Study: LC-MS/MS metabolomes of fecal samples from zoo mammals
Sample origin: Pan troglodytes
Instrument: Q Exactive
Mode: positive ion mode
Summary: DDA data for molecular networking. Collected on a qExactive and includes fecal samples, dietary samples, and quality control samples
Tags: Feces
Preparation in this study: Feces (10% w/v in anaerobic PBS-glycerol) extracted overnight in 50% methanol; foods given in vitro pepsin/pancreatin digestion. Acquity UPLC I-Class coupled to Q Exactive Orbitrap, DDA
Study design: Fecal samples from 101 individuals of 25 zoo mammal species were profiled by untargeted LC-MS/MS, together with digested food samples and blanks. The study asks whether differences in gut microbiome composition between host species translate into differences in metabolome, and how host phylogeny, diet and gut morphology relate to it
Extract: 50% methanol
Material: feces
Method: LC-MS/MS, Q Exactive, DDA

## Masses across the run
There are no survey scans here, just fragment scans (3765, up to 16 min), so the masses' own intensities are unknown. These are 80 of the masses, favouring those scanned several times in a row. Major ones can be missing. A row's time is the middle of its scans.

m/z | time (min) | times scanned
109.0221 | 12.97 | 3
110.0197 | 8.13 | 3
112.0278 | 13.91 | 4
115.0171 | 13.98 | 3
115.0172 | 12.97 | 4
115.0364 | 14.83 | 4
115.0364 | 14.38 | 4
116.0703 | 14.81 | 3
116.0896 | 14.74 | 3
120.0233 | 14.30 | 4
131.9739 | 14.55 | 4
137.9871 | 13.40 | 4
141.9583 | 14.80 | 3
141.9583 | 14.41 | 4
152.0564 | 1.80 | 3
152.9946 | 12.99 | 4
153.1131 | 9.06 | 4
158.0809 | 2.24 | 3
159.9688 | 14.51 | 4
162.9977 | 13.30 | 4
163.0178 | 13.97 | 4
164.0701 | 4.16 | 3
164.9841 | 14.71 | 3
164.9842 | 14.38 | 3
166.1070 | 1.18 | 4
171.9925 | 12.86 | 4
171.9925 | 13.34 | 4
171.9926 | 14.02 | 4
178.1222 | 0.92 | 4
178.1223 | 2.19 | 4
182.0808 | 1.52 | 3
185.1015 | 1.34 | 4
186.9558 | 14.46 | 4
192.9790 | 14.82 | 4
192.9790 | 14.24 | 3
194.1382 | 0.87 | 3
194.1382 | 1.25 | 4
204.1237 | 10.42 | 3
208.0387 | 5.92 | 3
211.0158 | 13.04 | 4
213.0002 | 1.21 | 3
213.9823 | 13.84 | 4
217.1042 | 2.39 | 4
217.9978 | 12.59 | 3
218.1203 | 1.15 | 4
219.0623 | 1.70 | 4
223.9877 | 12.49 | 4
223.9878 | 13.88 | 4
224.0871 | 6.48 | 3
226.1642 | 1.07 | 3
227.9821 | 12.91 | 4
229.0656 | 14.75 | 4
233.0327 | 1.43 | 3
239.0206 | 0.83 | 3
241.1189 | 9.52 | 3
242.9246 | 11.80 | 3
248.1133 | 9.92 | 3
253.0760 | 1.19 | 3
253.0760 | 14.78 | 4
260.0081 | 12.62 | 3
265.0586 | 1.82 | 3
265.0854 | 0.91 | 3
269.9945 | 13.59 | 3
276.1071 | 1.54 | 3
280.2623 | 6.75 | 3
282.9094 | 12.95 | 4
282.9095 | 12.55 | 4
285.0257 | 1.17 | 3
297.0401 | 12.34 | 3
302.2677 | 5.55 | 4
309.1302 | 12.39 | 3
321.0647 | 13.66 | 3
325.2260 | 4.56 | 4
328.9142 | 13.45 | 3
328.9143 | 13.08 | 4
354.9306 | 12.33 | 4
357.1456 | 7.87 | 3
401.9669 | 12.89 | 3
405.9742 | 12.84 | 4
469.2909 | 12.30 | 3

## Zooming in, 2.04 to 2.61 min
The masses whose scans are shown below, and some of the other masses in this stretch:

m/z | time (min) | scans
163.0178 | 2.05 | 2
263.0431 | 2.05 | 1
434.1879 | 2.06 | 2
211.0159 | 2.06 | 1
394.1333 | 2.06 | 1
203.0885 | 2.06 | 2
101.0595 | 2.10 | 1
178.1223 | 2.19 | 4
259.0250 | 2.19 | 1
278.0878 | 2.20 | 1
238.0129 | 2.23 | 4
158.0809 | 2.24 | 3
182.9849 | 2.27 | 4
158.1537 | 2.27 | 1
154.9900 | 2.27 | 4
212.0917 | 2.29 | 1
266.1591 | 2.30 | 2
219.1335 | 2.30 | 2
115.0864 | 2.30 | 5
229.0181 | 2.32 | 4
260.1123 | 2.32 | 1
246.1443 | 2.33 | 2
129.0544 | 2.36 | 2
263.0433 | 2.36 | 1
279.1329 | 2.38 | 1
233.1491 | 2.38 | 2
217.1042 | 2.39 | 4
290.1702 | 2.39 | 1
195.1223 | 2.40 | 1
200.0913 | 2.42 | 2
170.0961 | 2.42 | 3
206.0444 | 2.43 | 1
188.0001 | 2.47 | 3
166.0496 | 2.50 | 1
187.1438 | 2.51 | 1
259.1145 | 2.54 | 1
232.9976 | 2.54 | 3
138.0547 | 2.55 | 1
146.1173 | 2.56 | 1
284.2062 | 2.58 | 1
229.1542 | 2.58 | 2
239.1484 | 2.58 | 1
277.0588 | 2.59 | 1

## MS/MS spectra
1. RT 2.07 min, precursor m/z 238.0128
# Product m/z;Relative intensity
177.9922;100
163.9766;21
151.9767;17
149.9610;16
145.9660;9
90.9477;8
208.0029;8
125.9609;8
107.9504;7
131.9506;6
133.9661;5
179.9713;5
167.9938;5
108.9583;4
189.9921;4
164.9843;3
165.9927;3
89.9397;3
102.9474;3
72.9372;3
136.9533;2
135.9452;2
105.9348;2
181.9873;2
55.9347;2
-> Reads as inorganic or metal-containing ion. Confidence 0.80.

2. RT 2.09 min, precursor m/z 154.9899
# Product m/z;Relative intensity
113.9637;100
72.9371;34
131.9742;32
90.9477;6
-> Reads as inorganic or metal-containing ion. Confidence 0.80.

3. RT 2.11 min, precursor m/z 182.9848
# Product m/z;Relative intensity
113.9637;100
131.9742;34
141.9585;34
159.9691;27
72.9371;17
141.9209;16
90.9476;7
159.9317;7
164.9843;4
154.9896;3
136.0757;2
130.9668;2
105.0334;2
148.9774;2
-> Reads as inorganic or metal-containing ion. Confidence 0.80.

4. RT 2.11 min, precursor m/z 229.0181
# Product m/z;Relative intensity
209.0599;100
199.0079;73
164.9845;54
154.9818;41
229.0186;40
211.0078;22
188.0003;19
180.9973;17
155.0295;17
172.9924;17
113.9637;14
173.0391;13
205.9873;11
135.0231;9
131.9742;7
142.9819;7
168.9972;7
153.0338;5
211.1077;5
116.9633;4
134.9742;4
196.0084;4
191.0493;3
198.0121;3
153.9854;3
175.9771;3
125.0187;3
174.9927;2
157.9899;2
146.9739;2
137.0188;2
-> Likely iron adduct ion: FeC5H17O4S+. A better scan would help confirm this. Confidence 0.87.

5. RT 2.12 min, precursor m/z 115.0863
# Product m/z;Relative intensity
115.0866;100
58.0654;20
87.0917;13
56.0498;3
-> [M+H]+ of C5H10N2O; best candidate, uncertain: 1,3-Dimethyl-2-imidazolidinone, CN1CCN(C)C1=O. Confidence 0.68.
Candidates for C5H10N2O [M+H]+, with the chance of each: 1,3-Dimethyl-2-imidazolidinone, CN1CCN(C)C1=O: 0.68; 1-methylpiperazin-2-one, CN1CCNCC1=O: 0.07; other: 0.25
Assigned peaks: 115.0866 precursor; 87.0917 C4H11N2+ (loss of CO); 58.0654 C3H8N+ (loss of C2H3NO); 56.0498 C3H6N+ (loss of C2H5NO)

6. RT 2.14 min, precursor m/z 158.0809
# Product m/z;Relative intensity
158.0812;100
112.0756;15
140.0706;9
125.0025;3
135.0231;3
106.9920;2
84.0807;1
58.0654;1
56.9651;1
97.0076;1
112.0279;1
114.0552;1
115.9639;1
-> Formula candidates: C7H12NO3+, score 0.92. Top candidate: [M+H]+ of C7H11NO3. If C7H12NO3+: assigned product ions: 140.0706 C7H10NO2+, 114.0552 C5H8NO2+, 112.0756 C6H10NO+, 84.0807 C5H10N+, 58.0654 C3H8N+. Mass differences fit H2O to 140.0706, CH2O2 to 112.0756.

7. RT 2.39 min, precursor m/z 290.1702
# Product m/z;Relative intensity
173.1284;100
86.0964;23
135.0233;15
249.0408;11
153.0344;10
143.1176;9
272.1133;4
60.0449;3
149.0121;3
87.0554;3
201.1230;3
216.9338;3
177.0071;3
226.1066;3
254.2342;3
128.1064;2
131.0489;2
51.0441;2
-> Ion C12H24N3O5+, likely [M+H]+ of C12H23N3O5; structure open. A better scan would help confirm this. Confidence 0.91.
Assigned peaks: 173.1284 C8H17N2O2+; 143.1176 C7H15N2O+; 86.0964 C5H12N+

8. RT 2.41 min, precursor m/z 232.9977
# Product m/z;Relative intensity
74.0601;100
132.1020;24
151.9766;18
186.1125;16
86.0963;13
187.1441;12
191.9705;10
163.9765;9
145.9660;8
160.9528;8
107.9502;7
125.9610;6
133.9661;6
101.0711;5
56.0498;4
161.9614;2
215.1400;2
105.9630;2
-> Reads as inorganic or metal-containing ion. Confidence 0.80.

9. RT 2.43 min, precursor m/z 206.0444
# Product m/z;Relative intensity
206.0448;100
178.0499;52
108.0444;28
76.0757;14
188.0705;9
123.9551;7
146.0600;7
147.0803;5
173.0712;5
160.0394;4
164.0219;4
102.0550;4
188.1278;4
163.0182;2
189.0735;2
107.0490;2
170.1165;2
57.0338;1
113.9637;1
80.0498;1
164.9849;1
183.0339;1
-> Ion C10H8NO4+, likely [M+H]+ of C10H7NO4; structure open. Confidence 0.78. Likely class: Quinolines and derivatives.
Assigned peaks: 206.0448 precursor; 178.0499 C9H8NO3+ (loss of CO); 160.0394 C9H6NO2+ (loss of CH2O2); 108.0444 C6H6NO+ (loss of C4H2O3)

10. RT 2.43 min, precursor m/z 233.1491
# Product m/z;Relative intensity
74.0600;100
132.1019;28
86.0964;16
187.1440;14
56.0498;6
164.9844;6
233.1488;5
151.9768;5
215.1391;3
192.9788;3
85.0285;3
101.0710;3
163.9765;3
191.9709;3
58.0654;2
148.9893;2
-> Ion C10H21N2O4+, likely [M+H]+ of C10H20N2O4; structure open. Confidence 0.98.
Assigned peaks: 233.1488 precursor; 187.1440 C9H19N2O2+ (loss of CH2O2); 132.1019 C6H14NO2+; 86.0964 C5H12N+; 74.0600 C3H8NO+; 56.0498 C3H6N+

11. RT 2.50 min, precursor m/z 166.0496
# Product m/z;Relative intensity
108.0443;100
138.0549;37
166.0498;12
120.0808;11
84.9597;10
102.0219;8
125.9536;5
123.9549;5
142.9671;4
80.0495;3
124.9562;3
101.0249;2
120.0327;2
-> Composition C8H8NO3+; not identified further. Possibly formed in the source. Confidence 0.93.
Assigned peaks: 166.0498 precursor; 138.0549 C7H8NO2+ (loss of CO); 108.0443 C6H6NO+ (loss of C2H2O2)

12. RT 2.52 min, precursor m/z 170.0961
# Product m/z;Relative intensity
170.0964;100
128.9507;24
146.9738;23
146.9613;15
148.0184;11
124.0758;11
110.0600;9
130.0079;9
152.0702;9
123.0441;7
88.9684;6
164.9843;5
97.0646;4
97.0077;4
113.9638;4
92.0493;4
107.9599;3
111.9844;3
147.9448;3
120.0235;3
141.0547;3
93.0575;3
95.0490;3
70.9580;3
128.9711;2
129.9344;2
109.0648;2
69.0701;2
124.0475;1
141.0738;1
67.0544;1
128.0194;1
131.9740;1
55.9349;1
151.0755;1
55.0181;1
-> Ion formula probably C12H12N+.

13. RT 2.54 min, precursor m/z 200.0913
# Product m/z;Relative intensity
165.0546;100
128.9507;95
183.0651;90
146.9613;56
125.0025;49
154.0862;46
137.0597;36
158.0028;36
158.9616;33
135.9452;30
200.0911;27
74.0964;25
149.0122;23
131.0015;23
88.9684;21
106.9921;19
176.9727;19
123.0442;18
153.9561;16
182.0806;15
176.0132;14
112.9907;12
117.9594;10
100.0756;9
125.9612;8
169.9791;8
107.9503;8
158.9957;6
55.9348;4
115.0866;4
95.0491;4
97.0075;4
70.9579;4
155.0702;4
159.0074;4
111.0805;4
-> Ion formula probably C9H14NO4+. Much of the strong signal is not assigned to this ion.

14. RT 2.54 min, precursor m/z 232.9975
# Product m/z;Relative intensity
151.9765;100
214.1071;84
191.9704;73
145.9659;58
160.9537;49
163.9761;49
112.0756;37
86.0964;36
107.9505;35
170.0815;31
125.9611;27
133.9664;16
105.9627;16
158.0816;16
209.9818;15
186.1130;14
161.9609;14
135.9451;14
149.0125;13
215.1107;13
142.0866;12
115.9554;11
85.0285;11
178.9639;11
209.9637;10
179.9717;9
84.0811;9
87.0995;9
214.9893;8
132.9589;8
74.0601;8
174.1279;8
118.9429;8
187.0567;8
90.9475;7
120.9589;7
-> Likely iron adduct ion: FeC6H11NO5+. Confidence 0.75.

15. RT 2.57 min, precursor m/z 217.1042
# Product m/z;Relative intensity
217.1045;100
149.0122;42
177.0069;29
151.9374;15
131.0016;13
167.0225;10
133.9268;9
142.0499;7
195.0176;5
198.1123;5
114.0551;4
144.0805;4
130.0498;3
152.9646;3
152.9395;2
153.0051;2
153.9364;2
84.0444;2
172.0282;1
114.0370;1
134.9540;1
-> Ion formula probably C8H18NaO5+. This ion alone may not settle the call.

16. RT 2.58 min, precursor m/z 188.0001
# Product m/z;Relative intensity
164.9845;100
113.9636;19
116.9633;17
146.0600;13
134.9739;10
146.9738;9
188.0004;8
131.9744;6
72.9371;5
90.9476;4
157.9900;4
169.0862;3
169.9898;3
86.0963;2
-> Reads as inorganic or metal-containing ion. Confidence 0.80.

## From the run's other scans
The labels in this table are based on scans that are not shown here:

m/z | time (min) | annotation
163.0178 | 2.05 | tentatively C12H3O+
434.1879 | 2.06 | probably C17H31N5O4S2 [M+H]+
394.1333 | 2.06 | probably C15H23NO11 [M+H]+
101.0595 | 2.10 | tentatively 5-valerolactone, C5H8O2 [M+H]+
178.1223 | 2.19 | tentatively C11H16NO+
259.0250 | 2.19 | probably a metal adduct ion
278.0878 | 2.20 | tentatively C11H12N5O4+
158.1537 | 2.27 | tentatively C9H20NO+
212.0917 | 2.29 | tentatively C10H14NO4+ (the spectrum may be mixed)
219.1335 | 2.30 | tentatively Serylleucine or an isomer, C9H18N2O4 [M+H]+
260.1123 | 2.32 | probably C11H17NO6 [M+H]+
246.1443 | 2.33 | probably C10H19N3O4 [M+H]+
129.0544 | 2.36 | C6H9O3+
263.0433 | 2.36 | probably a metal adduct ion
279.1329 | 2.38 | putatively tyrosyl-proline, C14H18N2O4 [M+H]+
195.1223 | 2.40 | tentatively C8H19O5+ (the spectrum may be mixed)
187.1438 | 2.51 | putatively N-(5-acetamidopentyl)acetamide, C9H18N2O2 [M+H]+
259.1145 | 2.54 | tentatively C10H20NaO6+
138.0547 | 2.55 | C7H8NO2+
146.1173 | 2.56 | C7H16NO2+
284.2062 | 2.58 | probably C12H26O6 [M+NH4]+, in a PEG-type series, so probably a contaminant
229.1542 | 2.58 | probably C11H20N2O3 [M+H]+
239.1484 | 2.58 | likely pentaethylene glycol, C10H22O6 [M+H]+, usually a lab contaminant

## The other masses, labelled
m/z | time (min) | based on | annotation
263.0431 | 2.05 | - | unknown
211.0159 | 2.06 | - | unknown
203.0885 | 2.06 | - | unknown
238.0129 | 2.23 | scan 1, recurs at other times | probably an inorganic or metal-containing ion (perhaps background, or a peak's tail)
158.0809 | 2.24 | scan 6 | unknown
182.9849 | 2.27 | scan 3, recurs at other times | probably an inorganic or metal-containing ion (perhaps background, or a peak's tail)
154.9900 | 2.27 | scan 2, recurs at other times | probably an inorganic or metal-containing ion (perhaps background, or a peak's tail)
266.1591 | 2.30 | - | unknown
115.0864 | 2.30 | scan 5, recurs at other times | tentatively 1,3-Dimethyl-2-imidazolidinone, C5H10N2O [M+H]+ (perhaps background, or a peak's tail)
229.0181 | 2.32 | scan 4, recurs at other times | probably an iron adduct ion (perhaps background, or a peak's tail)
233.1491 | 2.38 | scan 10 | probably C10H20N2O4 [M+H]+
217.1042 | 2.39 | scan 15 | tentatively C8H18NaO5+
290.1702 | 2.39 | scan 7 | probably C12H23N3O5 [M+H]+
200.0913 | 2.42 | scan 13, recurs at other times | tentatively C9H14NO4+ (the spectrum may be mixed) (perhaps background, or a peak's tail)
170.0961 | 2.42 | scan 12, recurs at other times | tentatively C12H12N+ (perhaps background, or a peak's tail)
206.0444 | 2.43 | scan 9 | probably C10H7NO4 [M+H]+
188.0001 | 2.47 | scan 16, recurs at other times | probably an inorganic or metal-containing ion (perhaps background, or a peak's tail)
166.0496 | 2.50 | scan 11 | probably C8H8NO3+
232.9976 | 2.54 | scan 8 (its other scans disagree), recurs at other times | probably an inorganic or metal-containing ion (perhaps background, or a peak's tail)
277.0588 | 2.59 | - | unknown